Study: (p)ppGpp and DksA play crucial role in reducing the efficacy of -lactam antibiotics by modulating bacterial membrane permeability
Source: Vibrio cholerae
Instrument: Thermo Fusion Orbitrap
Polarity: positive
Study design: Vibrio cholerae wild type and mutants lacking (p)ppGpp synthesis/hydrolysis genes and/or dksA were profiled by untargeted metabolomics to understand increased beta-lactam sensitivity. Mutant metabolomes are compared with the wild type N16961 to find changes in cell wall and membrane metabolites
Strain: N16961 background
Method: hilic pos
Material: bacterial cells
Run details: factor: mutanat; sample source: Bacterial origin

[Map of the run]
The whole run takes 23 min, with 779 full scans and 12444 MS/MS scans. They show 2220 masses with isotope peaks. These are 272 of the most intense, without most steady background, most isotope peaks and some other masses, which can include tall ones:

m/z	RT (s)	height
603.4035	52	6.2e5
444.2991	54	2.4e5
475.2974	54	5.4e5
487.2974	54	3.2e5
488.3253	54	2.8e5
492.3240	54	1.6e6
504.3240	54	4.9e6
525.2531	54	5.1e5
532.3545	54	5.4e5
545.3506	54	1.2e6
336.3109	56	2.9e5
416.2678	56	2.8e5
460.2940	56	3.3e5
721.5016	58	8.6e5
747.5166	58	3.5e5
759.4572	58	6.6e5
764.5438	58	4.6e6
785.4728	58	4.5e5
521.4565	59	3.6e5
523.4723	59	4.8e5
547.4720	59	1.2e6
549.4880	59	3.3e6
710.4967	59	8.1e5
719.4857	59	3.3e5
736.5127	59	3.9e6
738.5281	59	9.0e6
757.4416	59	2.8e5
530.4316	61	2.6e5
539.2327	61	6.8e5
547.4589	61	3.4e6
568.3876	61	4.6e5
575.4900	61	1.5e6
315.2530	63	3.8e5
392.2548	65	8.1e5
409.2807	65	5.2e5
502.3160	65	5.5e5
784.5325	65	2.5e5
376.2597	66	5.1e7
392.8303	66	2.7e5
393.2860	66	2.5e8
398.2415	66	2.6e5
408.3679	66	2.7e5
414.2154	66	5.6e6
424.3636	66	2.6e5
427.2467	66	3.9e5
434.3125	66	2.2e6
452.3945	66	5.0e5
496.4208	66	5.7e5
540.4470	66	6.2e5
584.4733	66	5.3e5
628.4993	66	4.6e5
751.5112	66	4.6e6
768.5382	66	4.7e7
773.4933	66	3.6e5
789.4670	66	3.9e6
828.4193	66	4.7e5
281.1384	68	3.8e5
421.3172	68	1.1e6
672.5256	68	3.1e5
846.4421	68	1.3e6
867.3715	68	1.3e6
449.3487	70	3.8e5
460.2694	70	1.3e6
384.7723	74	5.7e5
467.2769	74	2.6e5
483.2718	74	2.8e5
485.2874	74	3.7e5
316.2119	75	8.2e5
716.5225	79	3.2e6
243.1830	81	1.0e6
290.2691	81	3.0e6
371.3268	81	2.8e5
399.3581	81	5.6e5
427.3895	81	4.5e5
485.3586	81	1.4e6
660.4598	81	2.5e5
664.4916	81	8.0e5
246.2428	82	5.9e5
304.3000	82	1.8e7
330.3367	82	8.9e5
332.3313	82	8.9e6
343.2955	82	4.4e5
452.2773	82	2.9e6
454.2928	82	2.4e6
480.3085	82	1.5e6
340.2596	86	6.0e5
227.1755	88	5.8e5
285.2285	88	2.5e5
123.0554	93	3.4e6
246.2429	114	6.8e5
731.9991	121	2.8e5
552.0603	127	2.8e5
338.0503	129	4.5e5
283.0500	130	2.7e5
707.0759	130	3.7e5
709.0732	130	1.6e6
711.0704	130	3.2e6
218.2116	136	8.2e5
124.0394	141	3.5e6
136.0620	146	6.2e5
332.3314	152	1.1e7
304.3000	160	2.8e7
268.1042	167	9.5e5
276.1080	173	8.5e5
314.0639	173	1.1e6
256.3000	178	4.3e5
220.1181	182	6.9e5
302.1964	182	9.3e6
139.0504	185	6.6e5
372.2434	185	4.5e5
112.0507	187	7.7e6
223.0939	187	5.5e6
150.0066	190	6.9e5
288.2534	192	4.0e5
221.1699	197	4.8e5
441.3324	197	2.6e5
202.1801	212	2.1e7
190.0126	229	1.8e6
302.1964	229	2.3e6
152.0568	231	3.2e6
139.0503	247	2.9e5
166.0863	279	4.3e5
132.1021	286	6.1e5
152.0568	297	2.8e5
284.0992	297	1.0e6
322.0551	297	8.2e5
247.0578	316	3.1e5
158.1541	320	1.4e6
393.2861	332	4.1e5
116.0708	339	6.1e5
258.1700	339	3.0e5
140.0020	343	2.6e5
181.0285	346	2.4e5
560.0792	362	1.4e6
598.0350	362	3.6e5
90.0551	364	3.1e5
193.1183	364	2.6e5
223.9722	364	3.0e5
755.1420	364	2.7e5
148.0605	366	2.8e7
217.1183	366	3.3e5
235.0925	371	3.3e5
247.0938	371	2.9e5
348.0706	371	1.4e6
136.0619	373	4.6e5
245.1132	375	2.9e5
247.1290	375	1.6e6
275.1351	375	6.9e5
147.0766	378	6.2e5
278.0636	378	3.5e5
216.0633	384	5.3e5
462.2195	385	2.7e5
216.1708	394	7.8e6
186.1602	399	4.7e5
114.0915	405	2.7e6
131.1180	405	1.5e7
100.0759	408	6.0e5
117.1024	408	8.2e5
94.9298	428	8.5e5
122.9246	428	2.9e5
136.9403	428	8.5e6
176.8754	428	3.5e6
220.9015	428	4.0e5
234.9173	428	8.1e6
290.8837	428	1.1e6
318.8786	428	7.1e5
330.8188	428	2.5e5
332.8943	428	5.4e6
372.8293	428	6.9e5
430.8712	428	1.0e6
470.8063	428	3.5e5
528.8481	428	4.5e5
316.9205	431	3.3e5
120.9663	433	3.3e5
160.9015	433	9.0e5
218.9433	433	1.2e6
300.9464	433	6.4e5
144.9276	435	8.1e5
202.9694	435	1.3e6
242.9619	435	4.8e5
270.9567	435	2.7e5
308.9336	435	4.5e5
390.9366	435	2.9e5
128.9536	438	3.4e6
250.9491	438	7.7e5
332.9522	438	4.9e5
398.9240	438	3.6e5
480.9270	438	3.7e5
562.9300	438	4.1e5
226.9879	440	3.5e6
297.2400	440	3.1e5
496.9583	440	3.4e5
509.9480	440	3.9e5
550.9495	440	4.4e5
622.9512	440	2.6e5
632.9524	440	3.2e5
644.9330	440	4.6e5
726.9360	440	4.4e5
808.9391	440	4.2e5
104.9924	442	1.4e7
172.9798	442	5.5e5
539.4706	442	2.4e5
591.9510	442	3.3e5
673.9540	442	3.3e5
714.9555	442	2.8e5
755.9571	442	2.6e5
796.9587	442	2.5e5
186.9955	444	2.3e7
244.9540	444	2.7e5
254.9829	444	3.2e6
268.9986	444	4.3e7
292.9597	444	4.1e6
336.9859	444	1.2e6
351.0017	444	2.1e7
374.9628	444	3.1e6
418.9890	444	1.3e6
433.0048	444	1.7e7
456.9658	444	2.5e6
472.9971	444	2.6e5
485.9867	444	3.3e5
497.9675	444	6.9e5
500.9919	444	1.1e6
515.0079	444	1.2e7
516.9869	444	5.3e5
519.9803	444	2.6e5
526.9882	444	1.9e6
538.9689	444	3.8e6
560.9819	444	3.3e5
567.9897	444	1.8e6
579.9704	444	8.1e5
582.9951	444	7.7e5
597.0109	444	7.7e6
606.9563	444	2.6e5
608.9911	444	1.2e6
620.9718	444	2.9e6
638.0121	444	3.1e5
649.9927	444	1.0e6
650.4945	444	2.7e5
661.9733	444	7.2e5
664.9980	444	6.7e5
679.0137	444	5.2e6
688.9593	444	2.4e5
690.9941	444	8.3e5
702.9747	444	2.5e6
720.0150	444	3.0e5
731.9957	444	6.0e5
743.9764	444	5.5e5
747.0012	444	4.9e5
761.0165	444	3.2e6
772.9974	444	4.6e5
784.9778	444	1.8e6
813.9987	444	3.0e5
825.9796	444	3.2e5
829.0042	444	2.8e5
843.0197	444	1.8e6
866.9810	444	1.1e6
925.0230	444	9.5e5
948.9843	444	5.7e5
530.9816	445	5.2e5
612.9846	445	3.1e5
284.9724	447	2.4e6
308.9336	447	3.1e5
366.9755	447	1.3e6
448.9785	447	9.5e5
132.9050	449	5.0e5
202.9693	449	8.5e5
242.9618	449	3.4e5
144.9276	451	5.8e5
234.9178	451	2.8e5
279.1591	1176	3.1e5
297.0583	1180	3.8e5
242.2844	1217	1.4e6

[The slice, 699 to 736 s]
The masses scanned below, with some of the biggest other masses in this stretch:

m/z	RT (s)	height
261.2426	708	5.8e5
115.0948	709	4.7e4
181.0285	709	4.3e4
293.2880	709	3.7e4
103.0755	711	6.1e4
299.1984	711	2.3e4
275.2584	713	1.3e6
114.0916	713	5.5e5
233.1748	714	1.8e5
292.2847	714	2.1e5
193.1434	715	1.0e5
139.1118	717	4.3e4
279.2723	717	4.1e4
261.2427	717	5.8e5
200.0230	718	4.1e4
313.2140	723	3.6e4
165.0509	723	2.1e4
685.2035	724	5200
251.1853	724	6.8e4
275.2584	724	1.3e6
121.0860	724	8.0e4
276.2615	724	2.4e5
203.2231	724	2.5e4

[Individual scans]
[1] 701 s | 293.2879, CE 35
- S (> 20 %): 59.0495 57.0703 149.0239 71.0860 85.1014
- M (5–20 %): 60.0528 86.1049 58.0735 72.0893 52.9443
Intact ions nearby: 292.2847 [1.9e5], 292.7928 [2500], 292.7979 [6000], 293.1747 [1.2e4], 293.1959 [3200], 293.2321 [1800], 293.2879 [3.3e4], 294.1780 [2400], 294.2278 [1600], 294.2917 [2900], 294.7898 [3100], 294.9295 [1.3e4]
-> Ion C16H38NO3+, likely [M+NH4]+ of C16H34O3; structure open. What was isolated is the M+1 isotope of that ion. (p = 0.89)

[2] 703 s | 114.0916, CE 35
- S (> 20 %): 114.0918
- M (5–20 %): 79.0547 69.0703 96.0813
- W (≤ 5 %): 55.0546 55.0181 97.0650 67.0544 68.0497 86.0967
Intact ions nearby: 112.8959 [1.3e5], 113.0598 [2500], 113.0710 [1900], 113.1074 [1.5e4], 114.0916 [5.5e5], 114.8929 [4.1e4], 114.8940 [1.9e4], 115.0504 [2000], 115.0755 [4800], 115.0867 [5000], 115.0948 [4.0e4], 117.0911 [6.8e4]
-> Composition C6H12NO+; not identified further. (p = 1.00).
Assigned peaks:
- 55.0181 C3H3O+ (loss of C3H9N)
- 55.0546 C4H7+ (loss of C2H5NO)
- 67.0544 C5H7+ (loss of CH5NO)
- 68.0497 C4H6N+ (loss of C2H6O)
- 69.0703 C5H9+ (loss of CH3NO)
- 79.0547 C6H7+ (loss of H2O + NH3)
- 86.0967 C5H12N+ (loss of CO)
- 96.0813 C6H10N+ (loss of H2O)
- 97.0650 C6H9O+ (loss of NH3)
- 114.0918 precursor

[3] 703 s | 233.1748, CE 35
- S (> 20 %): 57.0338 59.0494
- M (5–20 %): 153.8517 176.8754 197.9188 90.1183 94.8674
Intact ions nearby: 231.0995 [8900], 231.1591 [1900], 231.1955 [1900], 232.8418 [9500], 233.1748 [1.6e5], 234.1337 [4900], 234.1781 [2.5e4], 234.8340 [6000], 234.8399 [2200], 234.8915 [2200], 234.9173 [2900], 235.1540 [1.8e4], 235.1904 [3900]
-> Best ion formula, uncertain: C12H25O4+. (p = 0.88).
Possible structures (probability):
- CC(O)COC(C)COCC(C)OCC(C)O as [M+H-H2O]+ 0.04
- Tetrapropylene glycol, CC(O)COC(C)COC(C)COC(C)CO as [M+H-H2O]+ 0.04
- CC=COCC(C)OCC(C)OCC(C)O as [M+H]+ 0.03
- other 0.89
Assigned peaks:
- 57.0338 C3H5O+
- 59.0494 C3H7O+

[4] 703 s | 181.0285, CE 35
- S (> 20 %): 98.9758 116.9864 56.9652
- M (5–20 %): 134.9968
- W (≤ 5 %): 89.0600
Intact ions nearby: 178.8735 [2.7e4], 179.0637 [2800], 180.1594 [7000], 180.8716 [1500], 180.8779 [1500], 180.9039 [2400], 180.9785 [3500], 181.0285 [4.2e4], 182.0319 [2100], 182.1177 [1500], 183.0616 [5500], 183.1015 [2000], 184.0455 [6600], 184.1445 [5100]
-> Likely inorganic or metal-containing ion. (p = 0.80)

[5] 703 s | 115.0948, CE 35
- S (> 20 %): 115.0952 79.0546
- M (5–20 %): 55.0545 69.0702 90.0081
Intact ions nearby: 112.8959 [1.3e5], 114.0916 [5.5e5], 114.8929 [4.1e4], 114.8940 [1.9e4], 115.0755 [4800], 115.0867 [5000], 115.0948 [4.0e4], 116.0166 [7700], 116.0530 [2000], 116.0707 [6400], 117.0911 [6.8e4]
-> Composition C6H12NO+; not identified further. What was isolated is the M+1 isotope of that ion. (p = 0.98) The spectrum may be mixed.

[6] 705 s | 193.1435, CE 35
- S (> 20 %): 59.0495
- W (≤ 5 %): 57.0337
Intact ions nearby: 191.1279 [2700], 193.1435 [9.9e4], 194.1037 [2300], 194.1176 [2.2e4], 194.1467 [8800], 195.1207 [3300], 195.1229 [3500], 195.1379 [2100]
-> Composition C9H21O4+; not identified further. (p = 0.93).
Possible structures for C9H20O4 [M+H]+ (probability):
- 2-[2-(2-hydroxypropoxy)propoxy]propan-1-ol, CC(O)COC(C)COC(C)CO 0.26
- 3-[3-(3-hydroxypropoxy)propoxy]propan-1-ol, OCCCOCCCOCCCO 0.11
- CC(CO)OCCCOCCCO (in silico) 0.04
- other 0.59
Assigned peaks:
- 57.0337 C3H5O+
- 59.0495 C3H7O+

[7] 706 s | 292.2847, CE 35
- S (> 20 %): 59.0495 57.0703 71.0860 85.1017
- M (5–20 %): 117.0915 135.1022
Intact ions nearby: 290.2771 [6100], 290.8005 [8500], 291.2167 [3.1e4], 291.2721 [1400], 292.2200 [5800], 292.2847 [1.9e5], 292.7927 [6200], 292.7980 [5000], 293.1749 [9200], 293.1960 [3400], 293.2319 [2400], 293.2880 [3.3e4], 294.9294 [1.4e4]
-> Ion C16H38NO3+, likely [M+NH4]+ of C16H34O3; structure open. (p = 0.95).
Assigned peaks:
- 57.0703 C4H9+
- 59.0495 C3H7O+
- 71.0860 C5H11+
- 85.1017 C6H13+
- 117.0915 C6H13O2+
- 135.1022 C6H15O3+

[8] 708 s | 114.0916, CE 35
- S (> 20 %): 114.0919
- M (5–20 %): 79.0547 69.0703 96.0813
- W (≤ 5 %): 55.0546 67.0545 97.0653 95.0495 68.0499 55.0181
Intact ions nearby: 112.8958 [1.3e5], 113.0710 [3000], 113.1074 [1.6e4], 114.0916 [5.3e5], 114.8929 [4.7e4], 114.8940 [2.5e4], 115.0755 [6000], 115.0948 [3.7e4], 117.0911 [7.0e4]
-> Composition C6H12NO+; not identified further. (p = 1.00).
Assigned peaks:
- 55.0181 C3H3O+ (loss of C3H9N)
- 55.0546 C4H7+ (loss of C2H5NO)
- 67.0545 C5H7+ (loss of CH5NO)
- 68.0499 C4H6N+ (loss of C2H6O)
- 69.0703 C5H9+ (loss of CH3NO)
- 79.0547 C6H7+ (loss of H2O + NH3)
- 96.0813 C6H10N+ (loss of H2O)
- 97.0653 C6H9O+ (loss of NH3)
- 114.0919 precursor

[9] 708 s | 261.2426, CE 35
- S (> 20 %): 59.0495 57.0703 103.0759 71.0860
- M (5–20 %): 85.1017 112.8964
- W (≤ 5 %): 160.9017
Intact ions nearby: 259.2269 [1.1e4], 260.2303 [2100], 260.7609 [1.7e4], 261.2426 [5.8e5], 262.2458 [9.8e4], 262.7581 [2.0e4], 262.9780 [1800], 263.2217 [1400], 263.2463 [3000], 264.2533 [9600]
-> Ion C15H33O3+, likely [M+H]+ of C15H32O3; structure open. (p = 0.97). Likely class: Organooxygen compounds.
Possible structures for C15H32O3 [M+H]+ (probability):
- 1-[2-(2-methoxyethoxy)ethoxy]decane, CCCCCCCCCCOCCOCCOC 0.45
- other 0.55
Assigned peaks:
- 57.0703 C4H9+
- 59.0495 C3H7O+
- 71.0860 C5H11+
- 85.1017 C6H13+
- 103.0759 C5H11O2+

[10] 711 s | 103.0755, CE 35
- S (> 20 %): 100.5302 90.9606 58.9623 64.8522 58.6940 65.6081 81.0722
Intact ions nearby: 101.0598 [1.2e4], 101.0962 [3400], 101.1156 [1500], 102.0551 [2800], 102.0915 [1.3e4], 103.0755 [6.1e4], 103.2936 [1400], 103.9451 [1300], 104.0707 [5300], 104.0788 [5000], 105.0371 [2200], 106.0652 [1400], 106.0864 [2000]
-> Best ion formula, uncertain: C5H11O2+. Possibly formed in the source. Much of the strong signal is not assigned to this ion.

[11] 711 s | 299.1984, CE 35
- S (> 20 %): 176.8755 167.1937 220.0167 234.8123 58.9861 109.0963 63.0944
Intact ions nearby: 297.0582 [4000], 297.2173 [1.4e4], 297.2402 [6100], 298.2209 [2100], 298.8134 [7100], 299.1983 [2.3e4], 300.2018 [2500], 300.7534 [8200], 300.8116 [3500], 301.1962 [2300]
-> Composition C15H32KO3+; not identified further. This ion alone may not settle the call. Much of the strong signal is not assigned to this ion.

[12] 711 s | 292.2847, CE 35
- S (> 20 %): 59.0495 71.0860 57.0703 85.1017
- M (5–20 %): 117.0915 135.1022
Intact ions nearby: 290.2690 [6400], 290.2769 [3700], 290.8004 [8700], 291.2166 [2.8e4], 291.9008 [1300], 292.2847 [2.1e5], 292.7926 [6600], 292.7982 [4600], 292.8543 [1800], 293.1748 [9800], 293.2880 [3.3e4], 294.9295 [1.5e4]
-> Ion C16H38NO3+, likely [M+NH4]+ of C16H34O3; structure open. (p = 0.95).
Assigned peaks:
- 57.0703 C4H9+
- 59.0495 C3H7O+
- 71.0860 C5H11+
- 85.1017 C6H13+
- 117.0915 C6H13O2+
- 135.1022 C6H15O3+

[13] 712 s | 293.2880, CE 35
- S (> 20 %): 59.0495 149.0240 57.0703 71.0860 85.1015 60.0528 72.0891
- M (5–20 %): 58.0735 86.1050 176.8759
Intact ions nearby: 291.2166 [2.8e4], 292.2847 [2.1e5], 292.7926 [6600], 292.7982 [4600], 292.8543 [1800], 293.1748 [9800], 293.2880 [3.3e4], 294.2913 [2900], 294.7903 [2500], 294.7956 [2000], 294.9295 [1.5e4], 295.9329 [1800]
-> Ion C16H38NO3+, likely [M+NH4]+ of C16H34O3; structure open. What was isolated is the M+1 isotope of that ion. (p = 0.89)

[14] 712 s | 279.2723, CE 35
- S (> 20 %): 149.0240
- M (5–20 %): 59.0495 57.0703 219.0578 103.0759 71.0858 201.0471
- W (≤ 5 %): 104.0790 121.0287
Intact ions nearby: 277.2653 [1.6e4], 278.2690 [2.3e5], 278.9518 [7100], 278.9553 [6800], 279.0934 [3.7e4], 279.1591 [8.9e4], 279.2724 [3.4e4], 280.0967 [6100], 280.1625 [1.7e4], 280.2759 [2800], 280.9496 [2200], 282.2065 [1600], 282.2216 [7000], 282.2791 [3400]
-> Composition C15H36NO3+; not identified further. What was isolated is the M+1 isotope of that ion. The spectrum may be mixed.

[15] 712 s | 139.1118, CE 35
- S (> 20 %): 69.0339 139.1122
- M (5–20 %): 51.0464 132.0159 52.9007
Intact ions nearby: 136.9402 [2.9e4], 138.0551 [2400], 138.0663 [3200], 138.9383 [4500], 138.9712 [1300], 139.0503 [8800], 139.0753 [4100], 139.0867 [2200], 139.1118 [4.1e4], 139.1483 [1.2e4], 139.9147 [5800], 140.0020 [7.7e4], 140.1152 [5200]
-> Composition C9H15O+; not identified further. (p = 0.98).
Possible structures for C9H14O [M+H]+ (probability):
- Isophorone, CC1=CC(=O)CC(C)(C)C1 0.08
- 3,4,5-trimethylcyclohex-2-en-1-one, CC1=CC(=O)CC(C)C1C 0.06
- Nona-2,5-dien-4-one, CC=CC(=O)C=CCCC 0.05
- 2-pentylfuran, CCCCCc1ccco1 0.04
- 6-methylocta-2,5-dien-4-one, CC=CC(=O)C=C(C)CC 0.03
- other 0.74
Assigned peaks:
- 69.0339 C4H5O+ (loss of C5H10)
- 139.1122 precursor

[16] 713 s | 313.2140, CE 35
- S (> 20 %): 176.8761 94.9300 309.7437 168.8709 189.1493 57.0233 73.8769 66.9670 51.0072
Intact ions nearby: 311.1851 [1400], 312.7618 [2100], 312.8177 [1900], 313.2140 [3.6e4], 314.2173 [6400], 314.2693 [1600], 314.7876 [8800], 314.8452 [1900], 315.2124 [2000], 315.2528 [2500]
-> Composition C16H34KO3+; not identified further. This ion alone may not settle the call. Much of the strong signal is not assigned to this ion.

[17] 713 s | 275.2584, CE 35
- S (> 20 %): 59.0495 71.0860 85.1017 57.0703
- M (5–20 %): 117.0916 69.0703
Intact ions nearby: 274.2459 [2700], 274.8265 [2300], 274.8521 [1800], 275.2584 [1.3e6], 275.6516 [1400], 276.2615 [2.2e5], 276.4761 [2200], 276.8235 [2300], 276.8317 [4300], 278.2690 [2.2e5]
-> Ion C16H35O3+, likely [M+H]+ of C16H34O3; structure open. (p = 0.99).
Possible structures for C16H34O3 [M+H]+ (probability):
- 1-(1-decoxypropan-2-yloxy)propan-2-ol, CCCCCCCCCCOCC(C)OCC(C)O 0.11
- CC(C)CCCC(C)CCOCC(C)OCC(C)O (in silico) 0.08
- other 0.81
Assigned peaks:
- 57.0703 C4H9+
- 59.0495 C3H7O+
- 69.0703 C5H9+
- 71.0860 C5H11+
- 85.1017 C6H13+
- 117.0916 C6H13O2+

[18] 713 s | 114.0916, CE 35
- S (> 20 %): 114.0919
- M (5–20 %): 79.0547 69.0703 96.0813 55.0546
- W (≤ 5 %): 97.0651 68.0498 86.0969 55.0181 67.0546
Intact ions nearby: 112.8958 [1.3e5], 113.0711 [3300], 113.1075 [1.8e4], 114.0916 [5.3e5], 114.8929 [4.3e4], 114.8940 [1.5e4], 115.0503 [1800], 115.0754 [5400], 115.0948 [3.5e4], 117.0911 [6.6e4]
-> Composition C6H12NO+; not identified further. (p = 1.00).
Assigned peaks:
- 55.0181 C3H3O+ (loss of C3H9N)
- 55.0546 C4H7+ (loss of C2H5NO)
- 67.0546 C5H7+ (loss of CH5NO)
- 68.0498 C4H6N+ (loss of C2H6O)
- 69.0703 C5H9+ (loss of CH3NO)
- 79.0547 C6H7+ (loss of H2O + NH3)
- 86.0969 C5H12N+ (loss of CO)
- 96.0813 C6H10N+ (loss of H2O)
- 97.0651 C6H9O+ (loss of NH3)
- 114.0919 precursor

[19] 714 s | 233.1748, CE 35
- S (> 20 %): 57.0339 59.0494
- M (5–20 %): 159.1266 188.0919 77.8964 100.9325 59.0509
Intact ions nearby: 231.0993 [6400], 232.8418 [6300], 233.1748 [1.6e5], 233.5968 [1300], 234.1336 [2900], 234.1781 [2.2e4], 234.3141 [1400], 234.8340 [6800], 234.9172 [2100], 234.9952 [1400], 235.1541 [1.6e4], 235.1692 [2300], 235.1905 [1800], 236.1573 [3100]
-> Composition C12H25O4+; not identified further. (p = 0.99).
Possible structures (probability):
- C=CCOCC(C)OCC(C)OCC(C)O as [M+H]+ 0.15
- Tetrapropylene glycol, CC(O)COC(C)COC(C)COC(C)CO as [M+H-H2O]+ 0.05
- other 0.80
Assigned peaks:
- 57.0339 C3H5O+
- 59.0494 C3H7O+

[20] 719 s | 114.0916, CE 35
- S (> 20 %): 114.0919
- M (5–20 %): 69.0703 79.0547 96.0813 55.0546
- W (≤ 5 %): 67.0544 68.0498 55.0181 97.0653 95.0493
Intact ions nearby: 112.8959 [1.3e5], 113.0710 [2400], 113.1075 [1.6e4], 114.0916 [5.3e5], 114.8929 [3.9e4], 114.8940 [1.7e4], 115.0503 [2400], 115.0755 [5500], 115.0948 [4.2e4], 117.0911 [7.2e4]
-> Composition C6H12NO+; not identified further. (p = 1.00).
Assigned peaks:
- 55.0181 C3H3O+ (loss of C3H9N)
- 55.0546 C4H7+ (loss of C2H5NO)
- 67.0544 C5H7+ (loss of CH5NO)
- 68.0498 C4H6N+ (loss of C2H6O)
- 69.0703 C5H9+ (loss of CH3NO)
- 79.0547 C6H7+ (loss of H2O + NH3)
- 96.0813 C6H10N+ (loss of H2O)
- 97.0653 C6H9O+ (loss of NH3)
- 114.0919 precursor

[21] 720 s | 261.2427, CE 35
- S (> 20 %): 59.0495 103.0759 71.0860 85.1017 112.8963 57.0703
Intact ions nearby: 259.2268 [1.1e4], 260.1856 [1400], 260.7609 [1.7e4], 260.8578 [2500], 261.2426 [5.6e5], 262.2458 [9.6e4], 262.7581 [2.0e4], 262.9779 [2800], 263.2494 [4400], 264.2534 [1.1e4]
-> Ion C15H33O3+, likely [M+H]+ of C15H32O3; structure open. (p = 0.97).
Possible structures for C15H32O3 [M+H]+ (probability):
- 1-[2-(2-methoxyethoxy)ethoxy]decane, CCCCCCCCCCOCCOCCOC 0.45
- other 0.55
Assigned peaks:
- 57.0703 C4H9+
- 59.0495 C3H7O+
- 71.0860 C5H11+
- 85.1017 C6H13+
- 103.0759 C5H11O2+

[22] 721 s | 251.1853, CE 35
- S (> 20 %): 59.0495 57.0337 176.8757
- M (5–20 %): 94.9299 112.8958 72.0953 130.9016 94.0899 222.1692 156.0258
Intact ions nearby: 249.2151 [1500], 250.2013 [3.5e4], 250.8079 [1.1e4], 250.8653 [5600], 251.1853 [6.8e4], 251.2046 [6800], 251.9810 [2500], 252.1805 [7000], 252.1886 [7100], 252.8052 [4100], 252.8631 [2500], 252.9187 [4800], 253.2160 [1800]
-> Composition C12H27O5+; not identified further. This ion alone may not settle the call. (p = 0.93).
Assigned peaks:
- 57.0337 C3H5O+
- 59.0495 C3H7O+

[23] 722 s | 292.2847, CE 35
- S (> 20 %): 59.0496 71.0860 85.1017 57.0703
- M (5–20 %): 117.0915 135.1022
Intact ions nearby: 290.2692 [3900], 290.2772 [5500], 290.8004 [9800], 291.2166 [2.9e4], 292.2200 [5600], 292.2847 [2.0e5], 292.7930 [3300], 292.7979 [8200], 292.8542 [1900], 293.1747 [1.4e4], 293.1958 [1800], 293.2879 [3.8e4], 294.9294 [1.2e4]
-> Ion C16H38NO3+, likely [M+NH4]+ of C16H34O3; structure open. (p = 0.95).
Assigned peaks:
- 57.0703 C4H9+
- 59.0496 C3H7O+
- 71.0860 C5H11+
- 85.1017 C6H13+
- 117.0915 C6H13O2+
- 135.1022 C6H15O3+

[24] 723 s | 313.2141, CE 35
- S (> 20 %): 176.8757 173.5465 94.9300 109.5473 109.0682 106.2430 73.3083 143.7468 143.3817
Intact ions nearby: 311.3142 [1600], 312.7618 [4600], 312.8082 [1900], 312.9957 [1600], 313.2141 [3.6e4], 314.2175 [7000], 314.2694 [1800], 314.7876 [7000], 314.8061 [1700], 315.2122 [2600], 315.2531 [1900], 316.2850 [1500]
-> Composition C16H34KO3+; not identified further. This ion alone may not settle the call. Much of the strong signal is not assigned to this ion.

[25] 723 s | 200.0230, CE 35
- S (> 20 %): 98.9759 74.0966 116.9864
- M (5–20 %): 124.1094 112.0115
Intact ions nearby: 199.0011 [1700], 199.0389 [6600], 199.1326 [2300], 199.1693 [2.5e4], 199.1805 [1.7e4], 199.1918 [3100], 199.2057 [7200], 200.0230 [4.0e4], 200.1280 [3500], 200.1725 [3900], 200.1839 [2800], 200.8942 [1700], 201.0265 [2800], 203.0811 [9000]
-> Likely inorganic or metal-containing ion. A better scan would help confirm this. (p = 0.78)

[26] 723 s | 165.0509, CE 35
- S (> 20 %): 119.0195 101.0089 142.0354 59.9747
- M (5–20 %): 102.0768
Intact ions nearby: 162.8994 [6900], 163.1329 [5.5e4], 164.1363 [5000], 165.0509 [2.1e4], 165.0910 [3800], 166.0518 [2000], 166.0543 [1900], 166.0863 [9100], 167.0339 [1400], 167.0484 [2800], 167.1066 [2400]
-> Probably not a sample metabolite as such: magnesium adduct ion, MgC6H9N2O2+. (p = 0.65)

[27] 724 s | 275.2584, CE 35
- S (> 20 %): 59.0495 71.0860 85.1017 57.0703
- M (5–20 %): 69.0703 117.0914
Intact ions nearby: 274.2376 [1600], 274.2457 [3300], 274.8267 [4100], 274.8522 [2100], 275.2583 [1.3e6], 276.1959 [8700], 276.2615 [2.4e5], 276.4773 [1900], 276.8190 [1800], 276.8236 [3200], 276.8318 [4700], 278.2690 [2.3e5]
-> Ion C16H35O3+, likely [M+H]+ of C16H34O3; structure open. (p = 0.99).
Possible structures for C16H34O3 [M+H]+ (probability):
- 1-(1-decoxypropan-2-yloxy)propan-2-ol, CCCCCCCCCCOCC(C)OCC(C)O 0.11
- CC(C)CCCC(C)CCOCC(C)OCC(C)O (in silico) 0.08
- other 0.81
Assigned peaks:
- 57.0703 C4H9+
- 59.0495 C3H7O+
- 69.0703 C5H9+
- 71.0860 C5H11+
- 85.1017 C6H13+
- 117.0914 C6H13O2+

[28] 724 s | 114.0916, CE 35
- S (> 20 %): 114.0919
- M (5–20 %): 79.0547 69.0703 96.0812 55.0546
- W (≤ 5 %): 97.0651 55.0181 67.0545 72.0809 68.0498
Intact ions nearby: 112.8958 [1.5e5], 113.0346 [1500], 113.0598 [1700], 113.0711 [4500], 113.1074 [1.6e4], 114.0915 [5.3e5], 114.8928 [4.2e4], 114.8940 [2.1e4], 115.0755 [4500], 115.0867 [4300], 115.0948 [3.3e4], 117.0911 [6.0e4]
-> Composition C6H12NO+; not identified further. (p = 1.00).
Assigned peaks:
- 55.0181 C3H3O+ (loss of C3H9N)
- 55.0546 C4H7+ (loss of C2H5NO)
- 67.0545 C5H7+ (loss of CH5NO)
- 68.0498 C4H6N+ (loss of C2H6O)
- 69.0703 C5H9+ (loss of CH3NO)
- 72.0809 C4H10N+ (loss of C2H2O)
- 79.0547 C6H7+ (loss of H2O + NH3)
- 96.0812 C6H10N+ (loss of H2O)
- 97.0651 C6H9O+ (loss of NH3)
- 114.0919 precursor

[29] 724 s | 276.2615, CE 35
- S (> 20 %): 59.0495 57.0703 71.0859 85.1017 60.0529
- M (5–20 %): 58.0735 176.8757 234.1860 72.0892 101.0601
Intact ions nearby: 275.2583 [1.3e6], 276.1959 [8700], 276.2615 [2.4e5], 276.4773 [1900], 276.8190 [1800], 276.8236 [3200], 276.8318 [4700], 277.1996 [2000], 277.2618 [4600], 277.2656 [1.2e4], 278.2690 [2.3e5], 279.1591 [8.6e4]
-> Ion C16H35O3+, likely [M+H]+ of C16H34O3; structure open. What was isolated is the M+1 isotope of that ion. (p = 0.92)

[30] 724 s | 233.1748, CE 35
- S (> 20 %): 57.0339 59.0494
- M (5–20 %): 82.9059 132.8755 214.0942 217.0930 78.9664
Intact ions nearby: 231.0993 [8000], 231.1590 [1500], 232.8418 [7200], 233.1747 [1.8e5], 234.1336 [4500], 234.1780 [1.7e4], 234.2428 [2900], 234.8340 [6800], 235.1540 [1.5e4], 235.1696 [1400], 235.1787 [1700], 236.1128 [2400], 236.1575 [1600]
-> Composition C12H25O4+; not identified further. (p = 0.99).
Assigned peaks:
- 57.0339 C3H5O+
- 59.0494 C3H7O+

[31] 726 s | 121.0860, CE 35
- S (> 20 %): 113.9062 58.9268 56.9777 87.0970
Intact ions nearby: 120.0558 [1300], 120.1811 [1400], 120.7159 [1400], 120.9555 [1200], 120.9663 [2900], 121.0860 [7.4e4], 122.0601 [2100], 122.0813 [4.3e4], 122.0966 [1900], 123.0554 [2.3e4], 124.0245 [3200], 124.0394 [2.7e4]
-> Ion C5H13O3+, likely [M+H]+ of C5H12O3; structure open. Much of the strong signal is not assigned to this ion.

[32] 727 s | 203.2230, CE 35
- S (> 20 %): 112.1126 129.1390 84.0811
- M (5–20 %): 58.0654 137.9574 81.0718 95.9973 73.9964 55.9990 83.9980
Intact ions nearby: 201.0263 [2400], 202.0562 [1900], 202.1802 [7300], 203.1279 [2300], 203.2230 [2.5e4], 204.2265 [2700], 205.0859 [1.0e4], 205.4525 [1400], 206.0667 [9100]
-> Ion C10H27N4+, likely [M+H]+ of C10H26N4; structure open. Much of the strong signal is not assigned to this ion.

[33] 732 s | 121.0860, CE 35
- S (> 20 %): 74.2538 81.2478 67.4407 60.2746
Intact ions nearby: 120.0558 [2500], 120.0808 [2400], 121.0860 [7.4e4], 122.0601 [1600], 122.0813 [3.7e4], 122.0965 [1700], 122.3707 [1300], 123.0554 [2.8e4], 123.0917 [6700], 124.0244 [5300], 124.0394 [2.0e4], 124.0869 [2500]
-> Best ion formula, uncertain: C5H13O3+. A better scan would help confirm this. Much of the strong signal is not assigned to this ion.

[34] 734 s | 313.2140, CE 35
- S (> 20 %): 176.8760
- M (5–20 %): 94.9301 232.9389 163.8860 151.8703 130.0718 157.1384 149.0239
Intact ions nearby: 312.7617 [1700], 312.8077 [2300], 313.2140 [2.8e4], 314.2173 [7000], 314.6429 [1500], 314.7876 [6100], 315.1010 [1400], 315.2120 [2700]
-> Composition C16H34KO3+; not identified further. This ion alone may not settle the call. Much of the strong signal is not assigned to this ion.

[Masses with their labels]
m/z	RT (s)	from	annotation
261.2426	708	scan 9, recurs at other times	probably C15H32O3 [M+H]+ (perhaps background, or a peak's tail)
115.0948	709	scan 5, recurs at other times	perhaps an isotope peak of C6H12NO+ (perhaps background, or a peak's tail)
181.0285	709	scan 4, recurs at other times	probably an inorganic or metal-containing ion (perhaps background, or a peak's tail)
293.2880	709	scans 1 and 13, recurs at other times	perhaps an isotope peak of C16H38NO3+ (perhaps background, or a peak's tail)
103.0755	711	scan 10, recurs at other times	tentatively C5H11O2+ (the spectrum may be mixed) (perhaps background, or a peak's tail)
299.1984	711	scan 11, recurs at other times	probably C15H32KO3+ (the spectrum may be mixed) (perhaps background, or a peak's tail)
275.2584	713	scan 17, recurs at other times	probably C16H34O3 [M+H]+ (perhaps background, or a peak's tail)
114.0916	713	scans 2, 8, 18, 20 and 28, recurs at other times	C6H12NO+ (perhaps background, or a peak's tail)
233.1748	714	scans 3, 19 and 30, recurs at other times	tentatively C12H25O4+ (perhaps background, or a peak's tail)
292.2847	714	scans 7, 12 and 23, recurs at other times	probably C16H34O3 [M+NH4]+ (perhaps background, or a peak's tail)
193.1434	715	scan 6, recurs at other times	C9H21O4+ (perhaps background, or a peak's tail)
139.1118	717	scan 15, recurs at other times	C9H15O+ (perhaps background, or a peak's tail)
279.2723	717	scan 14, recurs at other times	perhaps an isotope peak of C15H36NO3+ (perhaps background, or a peak's tail)
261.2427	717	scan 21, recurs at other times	probably C15H32O3 [M+H]+ (perhaps background, or a peak's tail)
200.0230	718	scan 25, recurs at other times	probably an inorganic or metal-containing ion (perhaps background, or a peak's tail)
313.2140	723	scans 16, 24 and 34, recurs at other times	probably C16H34KO3+ (the spectrum may be mixed) (perhaps background, or a peak's tail)
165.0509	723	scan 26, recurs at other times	probably a magnesium adduct ion (perhaps background, or a peak's tail)
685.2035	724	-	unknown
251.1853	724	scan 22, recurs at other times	probably C12H27O5+ (perhaps background, or a peak's tail)
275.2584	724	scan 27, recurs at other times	probably C16H34O3 [M+H]+ (perhaps background, or a peak's tail)
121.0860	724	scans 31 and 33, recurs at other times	probably C5H12O3 [M+H]+ (the spectrum may be mixed) (perhaps background, or a peak's tail)
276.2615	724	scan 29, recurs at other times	perhaps an isotope peak of C16H35O3+ (perhaps background, or a peak's tail)
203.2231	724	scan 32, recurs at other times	probably C10H26N4 [M+H]+ (the spectrum may be mixed) (perhaps background, or a peak's tail)